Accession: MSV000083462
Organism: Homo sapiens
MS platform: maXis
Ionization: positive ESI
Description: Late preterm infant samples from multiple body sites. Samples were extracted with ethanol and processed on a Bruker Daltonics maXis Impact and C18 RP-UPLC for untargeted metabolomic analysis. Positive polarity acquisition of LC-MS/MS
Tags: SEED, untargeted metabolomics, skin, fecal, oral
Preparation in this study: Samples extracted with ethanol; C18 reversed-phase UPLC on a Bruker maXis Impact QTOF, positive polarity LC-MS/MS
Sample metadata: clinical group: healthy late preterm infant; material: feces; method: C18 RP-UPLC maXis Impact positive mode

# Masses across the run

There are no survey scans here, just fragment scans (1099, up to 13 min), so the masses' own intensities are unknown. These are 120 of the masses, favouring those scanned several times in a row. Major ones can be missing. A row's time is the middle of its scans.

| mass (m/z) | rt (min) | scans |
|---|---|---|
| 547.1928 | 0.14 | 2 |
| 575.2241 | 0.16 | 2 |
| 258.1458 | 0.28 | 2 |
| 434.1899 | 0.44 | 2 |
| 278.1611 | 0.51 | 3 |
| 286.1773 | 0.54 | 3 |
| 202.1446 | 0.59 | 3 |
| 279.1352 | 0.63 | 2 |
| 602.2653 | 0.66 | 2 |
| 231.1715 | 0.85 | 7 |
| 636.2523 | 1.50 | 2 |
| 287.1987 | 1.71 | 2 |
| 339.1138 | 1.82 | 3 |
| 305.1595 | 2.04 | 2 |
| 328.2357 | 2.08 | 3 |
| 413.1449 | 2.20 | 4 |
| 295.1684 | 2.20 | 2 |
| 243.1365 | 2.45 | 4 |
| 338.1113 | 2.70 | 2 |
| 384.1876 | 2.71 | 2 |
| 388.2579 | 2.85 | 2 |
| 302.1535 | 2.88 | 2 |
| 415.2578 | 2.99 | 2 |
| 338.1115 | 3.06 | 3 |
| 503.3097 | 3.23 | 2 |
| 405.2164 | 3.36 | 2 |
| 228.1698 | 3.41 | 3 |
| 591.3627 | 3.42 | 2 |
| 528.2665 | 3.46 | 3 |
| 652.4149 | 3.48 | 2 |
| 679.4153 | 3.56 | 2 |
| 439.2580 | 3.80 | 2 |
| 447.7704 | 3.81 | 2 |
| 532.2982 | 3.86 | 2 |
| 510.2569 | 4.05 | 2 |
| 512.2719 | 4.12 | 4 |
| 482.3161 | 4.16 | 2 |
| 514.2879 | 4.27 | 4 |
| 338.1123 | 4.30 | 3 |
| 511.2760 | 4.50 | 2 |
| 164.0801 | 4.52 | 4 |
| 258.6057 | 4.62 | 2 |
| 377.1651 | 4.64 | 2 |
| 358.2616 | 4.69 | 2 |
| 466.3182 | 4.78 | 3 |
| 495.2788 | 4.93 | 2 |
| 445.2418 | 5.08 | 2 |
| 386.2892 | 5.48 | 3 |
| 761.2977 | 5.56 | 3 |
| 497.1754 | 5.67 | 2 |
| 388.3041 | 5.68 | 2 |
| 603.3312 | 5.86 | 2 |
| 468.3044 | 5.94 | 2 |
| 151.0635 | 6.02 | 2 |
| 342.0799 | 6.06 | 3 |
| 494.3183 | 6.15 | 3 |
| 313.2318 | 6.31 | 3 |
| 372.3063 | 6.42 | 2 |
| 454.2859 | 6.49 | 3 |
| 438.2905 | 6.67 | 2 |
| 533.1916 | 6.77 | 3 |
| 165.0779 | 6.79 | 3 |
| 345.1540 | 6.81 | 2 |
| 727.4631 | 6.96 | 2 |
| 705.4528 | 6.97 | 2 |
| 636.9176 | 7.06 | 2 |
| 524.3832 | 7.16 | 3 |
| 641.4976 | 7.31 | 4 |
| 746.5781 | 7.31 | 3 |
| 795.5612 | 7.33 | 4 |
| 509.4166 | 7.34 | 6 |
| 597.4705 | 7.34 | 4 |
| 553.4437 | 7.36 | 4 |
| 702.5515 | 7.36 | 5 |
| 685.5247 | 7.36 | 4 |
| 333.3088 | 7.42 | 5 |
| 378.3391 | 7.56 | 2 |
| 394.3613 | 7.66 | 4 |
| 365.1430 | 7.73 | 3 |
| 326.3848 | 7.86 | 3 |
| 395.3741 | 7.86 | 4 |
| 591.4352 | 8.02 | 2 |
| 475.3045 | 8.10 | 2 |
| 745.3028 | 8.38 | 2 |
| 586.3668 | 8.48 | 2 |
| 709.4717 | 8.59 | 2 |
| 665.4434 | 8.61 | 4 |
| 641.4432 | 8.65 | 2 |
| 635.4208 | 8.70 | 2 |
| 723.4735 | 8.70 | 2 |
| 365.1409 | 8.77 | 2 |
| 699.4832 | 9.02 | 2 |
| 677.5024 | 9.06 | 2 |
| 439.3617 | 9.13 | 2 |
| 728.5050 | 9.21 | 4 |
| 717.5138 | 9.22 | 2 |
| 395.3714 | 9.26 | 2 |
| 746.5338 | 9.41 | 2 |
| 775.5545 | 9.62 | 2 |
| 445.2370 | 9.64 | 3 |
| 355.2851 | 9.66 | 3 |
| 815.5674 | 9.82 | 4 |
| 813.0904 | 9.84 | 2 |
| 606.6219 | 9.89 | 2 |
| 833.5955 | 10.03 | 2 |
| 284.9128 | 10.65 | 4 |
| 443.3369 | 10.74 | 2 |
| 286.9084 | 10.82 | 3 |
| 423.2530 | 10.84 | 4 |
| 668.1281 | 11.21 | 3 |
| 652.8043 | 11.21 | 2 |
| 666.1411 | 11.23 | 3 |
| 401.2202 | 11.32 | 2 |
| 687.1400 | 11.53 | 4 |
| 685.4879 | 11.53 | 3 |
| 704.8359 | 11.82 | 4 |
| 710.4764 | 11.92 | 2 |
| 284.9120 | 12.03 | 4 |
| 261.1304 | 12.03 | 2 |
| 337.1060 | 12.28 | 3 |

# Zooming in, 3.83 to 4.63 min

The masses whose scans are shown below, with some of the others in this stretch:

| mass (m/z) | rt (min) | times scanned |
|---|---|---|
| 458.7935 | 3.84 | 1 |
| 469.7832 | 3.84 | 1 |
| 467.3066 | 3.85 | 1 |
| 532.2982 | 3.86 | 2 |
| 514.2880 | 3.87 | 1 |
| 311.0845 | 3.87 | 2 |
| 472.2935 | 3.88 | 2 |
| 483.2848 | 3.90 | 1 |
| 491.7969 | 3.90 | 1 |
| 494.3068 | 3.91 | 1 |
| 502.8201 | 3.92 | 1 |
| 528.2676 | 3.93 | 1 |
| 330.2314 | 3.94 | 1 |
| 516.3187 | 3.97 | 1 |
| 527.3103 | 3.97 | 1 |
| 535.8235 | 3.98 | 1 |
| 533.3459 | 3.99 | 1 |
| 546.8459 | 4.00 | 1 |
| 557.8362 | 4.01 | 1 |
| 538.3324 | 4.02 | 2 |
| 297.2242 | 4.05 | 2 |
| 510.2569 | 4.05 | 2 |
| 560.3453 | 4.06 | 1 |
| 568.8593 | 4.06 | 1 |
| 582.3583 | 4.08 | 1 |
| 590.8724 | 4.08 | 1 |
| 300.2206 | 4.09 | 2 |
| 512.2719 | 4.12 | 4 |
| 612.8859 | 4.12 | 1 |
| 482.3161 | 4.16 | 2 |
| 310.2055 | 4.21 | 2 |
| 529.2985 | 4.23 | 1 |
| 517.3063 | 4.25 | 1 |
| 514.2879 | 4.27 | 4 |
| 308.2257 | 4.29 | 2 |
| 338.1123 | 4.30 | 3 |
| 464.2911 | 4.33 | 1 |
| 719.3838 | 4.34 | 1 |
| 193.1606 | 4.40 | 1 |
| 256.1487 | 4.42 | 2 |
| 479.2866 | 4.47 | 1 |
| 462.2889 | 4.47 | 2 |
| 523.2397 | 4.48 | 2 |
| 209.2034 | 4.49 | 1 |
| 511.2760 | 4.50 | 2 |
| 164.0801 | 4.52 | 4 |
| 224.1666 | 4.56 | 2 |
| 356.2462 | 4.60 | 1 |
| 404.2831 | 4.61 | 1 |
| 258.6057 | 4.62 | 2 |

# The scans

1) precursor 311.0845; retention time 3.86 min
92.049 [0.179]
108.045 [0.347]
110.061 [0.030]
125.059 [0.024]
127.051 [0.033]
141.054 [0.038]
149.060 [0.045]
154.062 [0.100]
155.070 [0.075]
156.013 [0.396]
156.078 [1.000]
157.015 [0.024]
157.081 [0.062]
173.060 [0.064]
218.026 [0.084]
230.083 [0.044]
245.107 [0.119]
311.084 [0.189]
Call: [M+H]+ of C12H14N4O4S; probably Sulfadimethoxine, COc1cc(NS(=O)(=O)c2ccc(N)cc2)nc(OC)n1 or a near isomer. This scan alone may not settle the call. Confidence 0.70.
Structure candidates for C12H14N4O4S [M+H]+, most likely first: Sulfadimethoxine, COc1cc(NS(=O)(=O)c2ccc(N)cc2)nc(OC)n1 0.27; Sulfadoxine, COc1ncnc(NS(=O)(=O)c2ccc(N)cc2)c1OC 0.08; sulphamoprine, COc1cc(OC)nc(NS(=O)(=O)c2ccc(N)cc2)n1 0.03; not listed 0.62
Peak assignments: 218.026 C11H8NO2S+; 156.013 C6H6NO2S+; 155.070 C8H11O3+; 149.060 C9H9O2+; 108.045 C6H6NO+; 92.049 C6H6N+

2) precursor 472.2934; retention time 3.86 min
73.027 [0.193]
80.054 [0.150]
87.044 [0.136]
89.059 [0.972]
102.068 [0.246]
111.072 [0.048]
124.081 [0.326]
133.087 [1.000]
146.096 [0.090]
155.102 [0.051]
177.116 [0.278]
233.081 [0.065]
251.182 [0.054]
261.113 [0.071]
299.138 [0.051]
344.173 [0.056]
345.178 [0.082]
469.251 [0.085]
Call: Tentative composition C24H42NO8+. This scan alone may not settle the call. Confidence 0.77.
Peak assignments: 344.173 C16H26NO7+; 251.182 C12H27O5+; 233.081 C13H13O4+; 146.096 C10H12N+; 133.087 C6H13O3+; 89.059 C4H9O2+; 87.044 C4H7O2+; 73.027 C3H5O2+

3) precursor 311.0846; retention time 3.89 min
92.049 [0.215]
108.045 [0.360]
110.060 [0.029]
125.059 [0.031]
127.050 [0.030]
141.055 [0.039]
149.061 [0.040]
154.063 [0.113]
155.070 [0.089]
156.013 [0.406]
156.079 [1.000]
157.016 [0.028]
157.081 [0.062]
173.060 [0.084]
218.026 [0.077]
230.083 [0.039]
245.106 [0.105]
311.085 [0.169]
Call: Tentatively Sulfadimethoxine, COc1cc(NS(=O)(=O)c2ccc(N)cc2)nc(OC)n1 (C12H14N4O4S, [M+H]+). Confidence 0.68. Likely class: Benzene and substituted derivatives. This scan alone may not settle the call.
Structure candidates for C12H14N4O4S [M+H]+, most likely first: Sulfadimethoxine, COc1cc(NS(=O)(=O)c2ccc(N)cc2)nc(OC)n1 0.68; sulphamoprine, COc1cc(OC)nc(NS(=O)(=O)c2ccc(N)cc2)n1 0.08; Sulfadoxine, COc1ncnc(NS(=O)(=O)c2ccc(N)cc2)c1OC 0.04; not listed 0.20
Peak assignments: 156.013 C6H6NO2S+; 155.070 C8H11O3+; 108.045 C6H6NO+; 92.049 C6H6N+

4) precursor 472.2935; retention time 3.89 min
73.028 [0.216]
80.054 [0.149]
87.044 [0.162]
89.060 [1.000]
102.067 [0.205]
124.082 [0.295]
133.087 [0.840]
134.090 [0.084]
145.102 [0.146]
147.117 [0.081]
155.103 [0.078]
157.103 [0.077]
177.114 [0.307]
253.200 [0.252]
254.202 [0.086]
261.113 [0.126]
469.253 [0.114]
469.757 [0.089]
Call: Tentative composition C24H42NO8+. This scan alone may not settle the call. Confidence 0.76.
Peak assignments: 177.114 C8H17O4+; 147.117 C11H15+; 145.102 C11H13+; 133.087 C6H13O3+; 89.060 C4H9O2+; 87.044 C4H7O2+; 73.028 C3H5O2+

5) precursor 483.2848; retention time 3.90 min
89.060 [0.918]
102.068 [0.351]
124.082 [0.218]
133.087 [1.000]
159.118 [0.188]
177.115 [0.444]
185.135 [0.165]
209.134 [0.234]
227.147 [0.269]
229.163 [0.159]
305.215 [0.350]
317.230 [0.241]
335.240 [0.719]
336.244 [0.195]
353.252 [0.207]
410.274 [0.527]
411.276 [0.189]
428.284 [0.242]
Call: Small ions: 89.060 C4H9O2+. Possible markers: 89.060 (polyethylene glycol unit). No formula scored well. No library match.

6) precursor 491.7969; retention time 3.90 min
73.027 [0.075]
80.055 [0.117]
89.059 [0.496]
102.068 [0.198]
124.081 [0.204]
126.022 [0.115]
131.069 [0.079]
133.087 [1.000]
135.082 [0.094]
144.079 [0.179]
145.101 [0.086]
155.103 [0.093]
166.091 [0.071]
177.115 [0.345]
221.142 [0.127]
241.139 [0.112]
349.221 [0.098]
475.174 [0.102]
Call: Small ions: 89.059 C4H9O2+, 73.027 C3H5O2+. Possible markers: 89.059 (polyethylene glycol unit). No formula scored well. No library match.

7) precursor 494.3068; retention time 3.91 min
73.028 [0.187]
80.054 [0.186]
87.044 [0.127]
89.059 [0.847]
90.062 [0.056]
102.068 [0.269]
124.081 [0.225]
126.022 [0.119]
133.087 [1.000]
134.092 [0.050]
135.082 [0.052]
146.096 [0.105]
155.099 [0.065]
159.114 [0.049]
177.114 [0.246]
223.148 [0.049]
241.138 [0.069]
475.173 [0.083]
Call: Small ions: 89.059 C4H9O2+, 87.044 C4H7O2+, 73.028 C3H5O2+. Possible markers: 89.059 (polyethylene glycol unit). No formula scored well. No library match.

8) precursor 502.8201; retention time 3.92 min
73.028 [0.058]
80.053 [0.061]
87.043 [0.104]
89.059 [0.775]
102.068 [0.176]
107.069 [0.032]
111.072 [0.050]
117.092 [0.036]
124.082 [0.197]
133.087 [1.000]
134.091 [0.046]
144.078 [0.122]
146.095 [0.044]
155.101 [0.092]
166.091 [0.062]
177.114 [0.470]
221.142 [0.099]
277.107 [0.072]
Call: Small ions: 89.059 C4H9O2+, 87.043 C4H7O2+, 73.028 C3H5O2+. Possible markers: 89.059 (polyethylene glycol unit). No formula scored well. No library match.

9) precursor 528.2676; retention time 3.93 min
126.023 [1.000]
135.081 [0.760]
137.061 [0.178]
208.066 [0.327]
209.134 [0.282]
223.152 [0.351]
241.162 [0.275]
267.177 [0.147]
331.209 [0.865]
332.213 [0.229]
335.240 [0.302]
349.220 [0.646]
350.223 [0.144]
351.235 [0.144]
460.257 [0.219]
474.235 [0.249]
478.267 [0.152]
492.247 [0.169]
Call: Ion C26H42NO8S+, likely [M+H]+ of C26H41NO8S; structure open. Confidence 0.76. Likely class: Steroids and steroid derivatives.
Peak assignments: 492.247 C26H38NO6S+; 474.235 C26H36NO5S+; 241.162 C14H25OS+; 137.061 C8H9O2+; 135.081 C9H11O+; 126.023 C2H8NO3S+

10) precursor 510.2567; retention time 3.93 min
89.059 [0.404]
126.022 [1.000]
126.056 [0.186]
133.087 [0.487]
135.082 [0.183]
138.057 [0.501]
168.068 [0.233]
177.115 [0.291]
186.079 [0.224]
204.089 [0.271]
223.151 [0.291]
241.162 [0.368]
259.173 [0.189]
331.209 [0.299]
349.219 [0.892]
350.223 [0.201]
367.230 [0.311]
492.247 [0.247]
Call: Tentative composition C26H40NO7S+. This scan alone may not settle the call. Confidence 0.87.
Peak assignments: 492.247 C26H38NO6S+; 259.173 C14H27O2S+; 241.162 C14H25OS+; 223.151 C14H23S+; 168.068 C5H14NO3S+; 135.082 C9H11O+; 126.056 C6H8NO2+; 126.022 C2H8NO3S+

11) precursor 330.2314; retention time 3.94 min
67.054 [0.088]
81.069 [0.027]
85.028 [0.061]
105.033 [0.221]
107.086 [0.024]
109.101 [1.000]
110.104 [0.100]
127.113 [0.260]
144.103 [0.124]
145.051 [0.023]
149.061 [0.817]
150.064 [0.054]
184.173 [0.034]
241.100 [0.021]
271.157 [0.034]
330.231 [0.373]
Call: Tentative composition C17H32NO5+. Confidence 0.60.
Peak assignments: 330.231 precursor; 149.061 C9H9O2+; 144.103 C7H14NO2+; 127.113 C8H15O+; 109.101 C8H13+; 105.033 C7H5O+; 85.028 C4H5O2+; 67.054 C5H7+

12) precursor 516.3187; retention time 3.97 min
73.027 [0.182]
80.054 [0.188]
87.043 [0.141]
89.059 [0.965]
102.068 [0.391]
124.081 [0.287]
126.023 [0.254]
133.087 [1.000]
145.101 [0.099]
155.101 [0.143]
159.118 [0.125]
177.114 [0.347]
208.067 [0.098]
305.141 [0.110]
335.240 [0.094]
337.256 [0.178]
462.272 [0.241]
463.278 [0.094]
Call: Tentative composition C26H46NO9+. This scan alone may not settle the call. Confidence 0.72.
Peak assignments: 462.272 C22H40NO9+; 159.118 C12H15+; 145.101 C11H13+; 133.087 C6H13O3+; 89.059 C4H9O2+; 87.043 C4H7O2+; 73.027 C3H5O2+

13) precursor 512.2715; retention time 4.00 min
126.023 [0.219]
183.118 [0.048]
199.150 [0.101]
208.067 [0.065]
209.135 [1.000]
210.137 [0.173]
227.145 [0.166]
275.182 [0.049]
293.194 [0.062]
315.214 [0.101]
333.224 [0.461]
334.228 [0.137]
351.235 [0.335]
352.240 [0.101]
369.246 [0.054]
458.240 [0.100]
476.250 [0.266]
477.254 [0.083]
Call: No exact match. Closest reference: Taurocholic acid, CC(CCC(=O)NCCS(=O)(=O)O)C1CCC2C3C(O)CC4CC(O)CCC4(C)C3CC(O)C12C ([M+H-H2O]+ 498.2884), shifted by +13.9793 (+O -H2). That gives C26H42NO7S+. Treat the relationship as a lead only.
Peak assignments: 476.250 C26H38NO5S+; 126.023 C2H8NO3S+

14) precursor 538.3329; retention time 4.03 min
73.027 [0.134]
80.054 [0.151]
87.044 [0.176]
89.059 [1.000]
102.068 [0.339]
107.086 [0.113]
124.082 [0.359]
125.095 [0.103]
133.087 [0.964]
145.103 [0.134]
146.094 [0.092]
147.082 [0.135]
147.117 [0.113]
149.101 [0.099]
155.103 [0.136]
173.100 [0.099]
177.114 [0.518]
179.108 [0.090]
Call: Small ions: 89.059 C4H9O2+, 87.044 C4H7O2+, 73.027 C3H5O2+. Possible markers: 89.059 (polyethylene glycol unit). No formula scored well. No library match.

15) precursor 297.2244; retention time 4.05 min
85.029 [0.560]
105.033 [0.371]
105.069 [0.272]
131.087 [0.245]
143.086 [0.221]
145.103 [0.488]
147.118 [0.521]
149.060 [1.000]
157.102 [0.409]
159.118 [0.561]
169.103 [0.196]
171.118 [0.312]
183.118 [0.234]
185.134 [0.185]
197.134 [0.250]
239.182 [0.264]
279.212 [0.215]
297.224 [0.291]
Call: Ion formula C21H29O+; adduct and structure open. Confidence 0.98. Likely class: Steroids and steroid derivatives. This scan alone may not settle the call.
Structure candidates, most likely first: CC(=O)C1CCC2C3=CC=C4C=CCCC4(C)C3CCC12C as [M+H]+ 0.10; CC(=O)C1CCC2=C3CC=C4CC(O)CCC4(C)C3CCC21C as [M+H-H2O]+ 0.08; CC(=O)C1CCC2C3C=CC4=CCCCC4(C)C3CC(O)C12C as [M+H-H2O]+ 0.03; not listed 0.79
Peak assignments: 297.224 precursor; 279.212 C21H27+; 239.182 C18H23+; 197.134 C15H17+; 185.134 C14H17+; 183.118 C14H15+; 171.118 C13H15+; 169.103 C13H13+; 159.118 C12H15+; 157.102 C12H13+; 147.118 C11H15+; 145.103 C11H13+; 143.086 C11H11+; 131.087 C10H11+; 105.069 C8H9+; 105.033 C7H5O+

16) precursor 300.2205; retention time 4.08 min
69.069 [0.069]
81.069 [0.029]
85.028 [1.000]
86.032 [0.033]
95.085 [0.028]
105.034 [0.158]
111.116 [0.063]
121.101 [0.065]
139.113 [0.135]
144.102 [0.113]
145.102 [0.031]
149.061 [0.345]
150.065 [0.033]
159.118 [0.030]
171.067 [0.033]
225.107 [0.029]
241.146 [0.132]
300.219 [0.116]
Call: Ion formula C16H30NO4+; adduct and structure open. Confidence 0.98. Likely class: Fatty Acyls.
Peak assignments: 300.219 precursor; 149.061 C9H9O2+; 144.102 C7H14NO2+; 139.113 C9H15O+; 121.101 C9H13+; 111.116 C8H15+; 105.034 C7H5O+; 85.028 C4H5O2+; 69.069 C5H9+

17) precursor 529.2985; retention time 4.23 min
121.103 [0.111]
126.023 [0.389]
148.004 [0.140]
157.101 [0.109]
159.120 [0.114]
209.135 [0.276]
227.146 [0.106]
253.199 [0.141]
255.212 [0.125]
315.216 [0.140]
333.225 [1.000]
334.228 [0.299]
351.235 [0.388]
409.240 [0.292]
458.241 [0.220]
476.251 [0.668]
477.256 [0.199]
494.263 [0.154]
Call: Ion formula C26H45N2O7S+; adduct and structure open. This ion alone may not settle the call. Confidence 0.92.
Peak assignments: 476.251 C26H38NO5S+; 458.241 C26H36NO4S+; 253.199 C16H29S+; 227.146 C13H23OS+; 209.135 C13H21S+; 159.120 C9H19S+; 157.101 C12H13+; 126.023 C2H8NO3S+; 121.103 C9H13+

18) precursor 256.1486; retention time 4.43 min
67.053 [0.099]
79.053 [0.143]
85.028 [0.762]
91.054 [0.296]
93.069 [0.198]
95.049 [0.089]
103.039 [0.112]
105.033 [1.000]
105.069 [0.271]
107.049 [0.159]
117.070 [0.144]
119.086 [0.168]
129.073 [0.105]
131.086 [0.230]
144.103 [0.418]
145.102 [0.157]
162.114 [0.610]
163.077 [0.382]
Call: Candidate ion formulas, none certain: C12H22N3OS+, score 0.33. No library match.

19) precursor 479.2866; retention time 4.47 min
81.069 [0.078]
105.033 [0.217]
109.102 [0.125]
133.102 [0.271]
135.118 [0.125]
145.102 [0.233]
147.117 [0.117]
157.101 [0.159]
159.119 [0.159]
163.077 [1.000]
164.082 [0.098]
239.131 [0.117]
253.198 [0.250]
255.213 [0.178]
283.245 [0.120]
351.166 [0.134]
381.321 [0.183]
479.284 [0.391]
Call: Small ions: 135.118 C10H15+, 109.102 C8H13+. No formula scored well. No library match.

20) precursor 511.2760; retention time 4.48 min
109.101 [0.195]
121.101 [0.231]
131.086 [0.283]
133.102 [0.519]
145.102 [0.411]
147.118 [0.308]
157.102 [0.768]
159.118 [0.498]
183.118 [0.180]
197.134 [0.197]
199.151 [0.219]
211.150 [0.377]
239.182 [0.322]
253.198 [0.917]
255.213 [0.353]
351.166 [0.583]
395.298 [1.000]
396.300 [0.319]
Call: Ion C27H43O7S+, likely [M+H]+ of C27H42O7S; structure open. Confidence 0.75.
Peak assignments: 395.298 C24H43O2S+; 351.166 C19H27O4S+; 199.151 C12H23S+; 157.102 C12H13+; 147.118 C11H15+; 145.102 C11H13+; 133.102 C10H13+; 131.086 C10H11+; 121.101 C9H13+; 109.101 C8H13+

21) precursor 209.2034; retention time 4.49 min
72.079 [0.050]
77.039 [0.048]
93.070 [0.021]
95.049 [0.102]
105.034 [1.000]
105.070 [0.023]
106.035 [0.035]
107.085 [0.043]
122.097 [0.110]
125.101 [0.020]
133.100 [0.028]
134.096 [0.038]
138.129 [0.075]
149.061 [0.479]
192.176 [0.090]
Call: Ion formula C13H25N2+; adduct and structure open. This scan alone may not settle the call. Some main peaks are unassigned, so the spectrum may be mixed.

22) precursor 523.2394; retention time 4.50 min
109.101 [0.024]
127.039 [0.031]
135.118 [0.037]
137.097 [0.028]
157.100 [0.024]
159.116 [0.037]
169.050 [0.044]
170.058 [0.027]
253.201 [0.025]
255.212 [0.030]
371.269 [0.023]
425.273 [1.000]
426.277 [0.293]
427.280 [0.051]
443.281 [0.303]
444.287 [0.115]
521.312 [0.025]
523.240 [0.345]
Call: Precursor loses SO3 to 443.281. Candidate ion formulas, none certain: C27H41O6P2+, score 0.31; C27H39O8S+, score 0.15. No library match.

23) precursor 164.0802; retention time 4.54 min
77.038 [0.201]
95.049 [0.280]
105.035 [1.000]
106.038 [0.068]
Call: Ion formula C10H11O2+; adduct and structure open. The selected precursor is its M+1 isotope peak. Confidence 0.95.

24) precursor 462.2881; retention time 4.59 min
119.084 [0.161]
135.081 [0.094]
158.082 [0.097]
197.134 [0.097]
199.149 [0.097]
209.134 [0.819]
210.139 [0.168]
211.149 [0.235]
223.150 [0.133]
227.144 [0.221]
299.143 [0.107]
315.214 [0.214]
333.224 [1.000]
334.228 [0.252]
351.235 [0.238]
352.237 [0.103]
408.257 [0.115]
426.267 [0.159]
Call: Ion C26H40NO6+, likely [M+H]+ of C26H39NO6; structure open. Confidence 0.84. Likely class: Steroids and steroid derivatives.
Structure candidates for C26H39NO6 [M+H]+, most likely first: CC(CCC(=O)NCC(=O)O)C1CCC2C3C(O)CC4CC(=O)C=CC4(C)C3CC(O)C12C (in silico) 0.10; not listed 0.90
Peak assignments: 426.267 C26H36NO4+; 408.257 C26H34NO3+; 351.235 C24H31O2+; 227.144 C16H19O+; 223.150 C17H19+; 211.149 C16H19+; 209.134 C16H17+; 199.149 C15H19+; 197.134 C15H17+; 158.082 C7H12NO3+; 135.081 C9H11O+; 119.084 C9H11+

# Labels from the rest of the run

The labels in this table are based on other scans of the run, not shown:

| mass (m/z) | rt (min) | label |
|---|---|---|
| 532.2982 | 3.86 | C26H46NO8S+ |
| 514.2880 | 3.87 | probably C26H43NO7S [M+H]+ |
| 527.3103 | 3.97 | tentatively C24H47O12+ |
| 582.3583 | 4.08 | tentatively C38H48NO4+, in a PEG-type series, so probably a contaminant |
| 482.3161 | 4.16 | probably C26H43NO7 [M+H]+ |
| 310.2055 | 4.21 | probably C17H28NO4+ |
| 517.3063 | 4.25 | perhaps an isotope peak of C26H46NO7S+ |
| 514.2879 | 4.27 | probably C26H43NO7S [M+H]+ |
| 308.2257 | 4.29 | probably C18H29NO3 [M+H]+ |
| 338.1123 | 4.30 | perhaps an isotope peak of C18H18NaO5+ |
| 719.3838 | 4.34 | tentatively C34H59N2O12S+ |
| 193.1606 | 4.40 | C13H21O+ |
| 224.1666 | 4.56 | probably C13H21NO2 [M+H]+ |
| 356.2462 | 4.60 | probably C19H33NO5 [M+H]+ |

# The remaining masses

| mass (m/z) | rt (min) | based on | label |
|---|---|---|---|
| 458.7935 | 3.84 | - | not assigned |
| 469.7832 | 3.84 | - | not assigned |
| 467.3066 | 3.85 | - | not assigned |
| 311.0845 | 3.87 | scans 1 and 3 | likely Sulfadimethoxine or an isomer, C12H14N4O4S [M+H]+, often an added standard |
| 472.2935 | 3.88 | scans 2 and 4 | tentatively C24H42NO8+, in a PEG-type series, so probably a contaminant |
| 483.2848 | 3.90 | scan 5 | not assigned |
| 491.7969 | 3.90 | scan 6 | not assigned |
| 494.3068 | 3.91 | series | likely an ethoxylated polymer, in a series 44.026 Da apart in neutral mass |
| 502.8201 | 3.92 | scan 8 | not assigned |
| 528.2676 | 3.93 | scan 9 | probably C26H41NO8S [M+H]+ |
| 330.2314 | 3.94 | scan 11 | tentatively C17H32NO5+ |
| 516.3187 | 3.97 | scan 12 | tentatively C26H46NO9+, in a PEG-type series, so probably a contaminant |
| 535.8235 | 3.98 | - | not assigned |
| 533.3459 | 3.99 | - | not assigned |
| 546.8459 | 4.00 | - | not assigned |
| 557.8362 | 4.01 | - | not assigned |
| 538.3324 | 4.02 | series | likely an ethoxylated polymer, in a series 44.026 Da apart in neutral mass |
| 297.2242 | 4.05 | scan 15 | probably C21H29O+ |
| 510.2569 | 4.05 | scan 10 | tentatively C26H40NO7S+ |
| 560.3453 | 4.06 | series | likely an ethoxylated polymer, in a series 44.026 Da apart in neutral mass |
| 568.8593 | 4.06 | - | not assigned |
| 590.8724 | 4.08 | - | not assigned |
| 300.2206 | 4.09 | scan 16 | C16H30NO4+ |
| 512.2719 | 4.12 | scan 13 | C26H42NO7S+ |
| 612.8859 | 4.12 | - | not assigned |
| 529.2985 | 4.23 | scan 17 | probably C26H45N2O7S+ |
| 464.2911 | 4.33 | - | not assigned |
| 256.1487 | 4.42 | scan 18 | not assigned |
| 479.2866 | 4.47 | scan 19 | not assigned |
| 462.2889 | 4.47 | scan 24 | probably C26H39NO6 [M+H]+ |
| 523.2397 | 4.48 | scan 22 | not assigned |
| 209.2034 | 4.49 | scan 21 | probably C13H25N2+ (the spectrum may be mixed) |
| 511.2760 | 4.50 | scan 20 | probably C27H42O7S [M+H]+ |
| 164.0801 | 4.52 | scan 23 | perhaps an isotope peak of C10H11O2+ |
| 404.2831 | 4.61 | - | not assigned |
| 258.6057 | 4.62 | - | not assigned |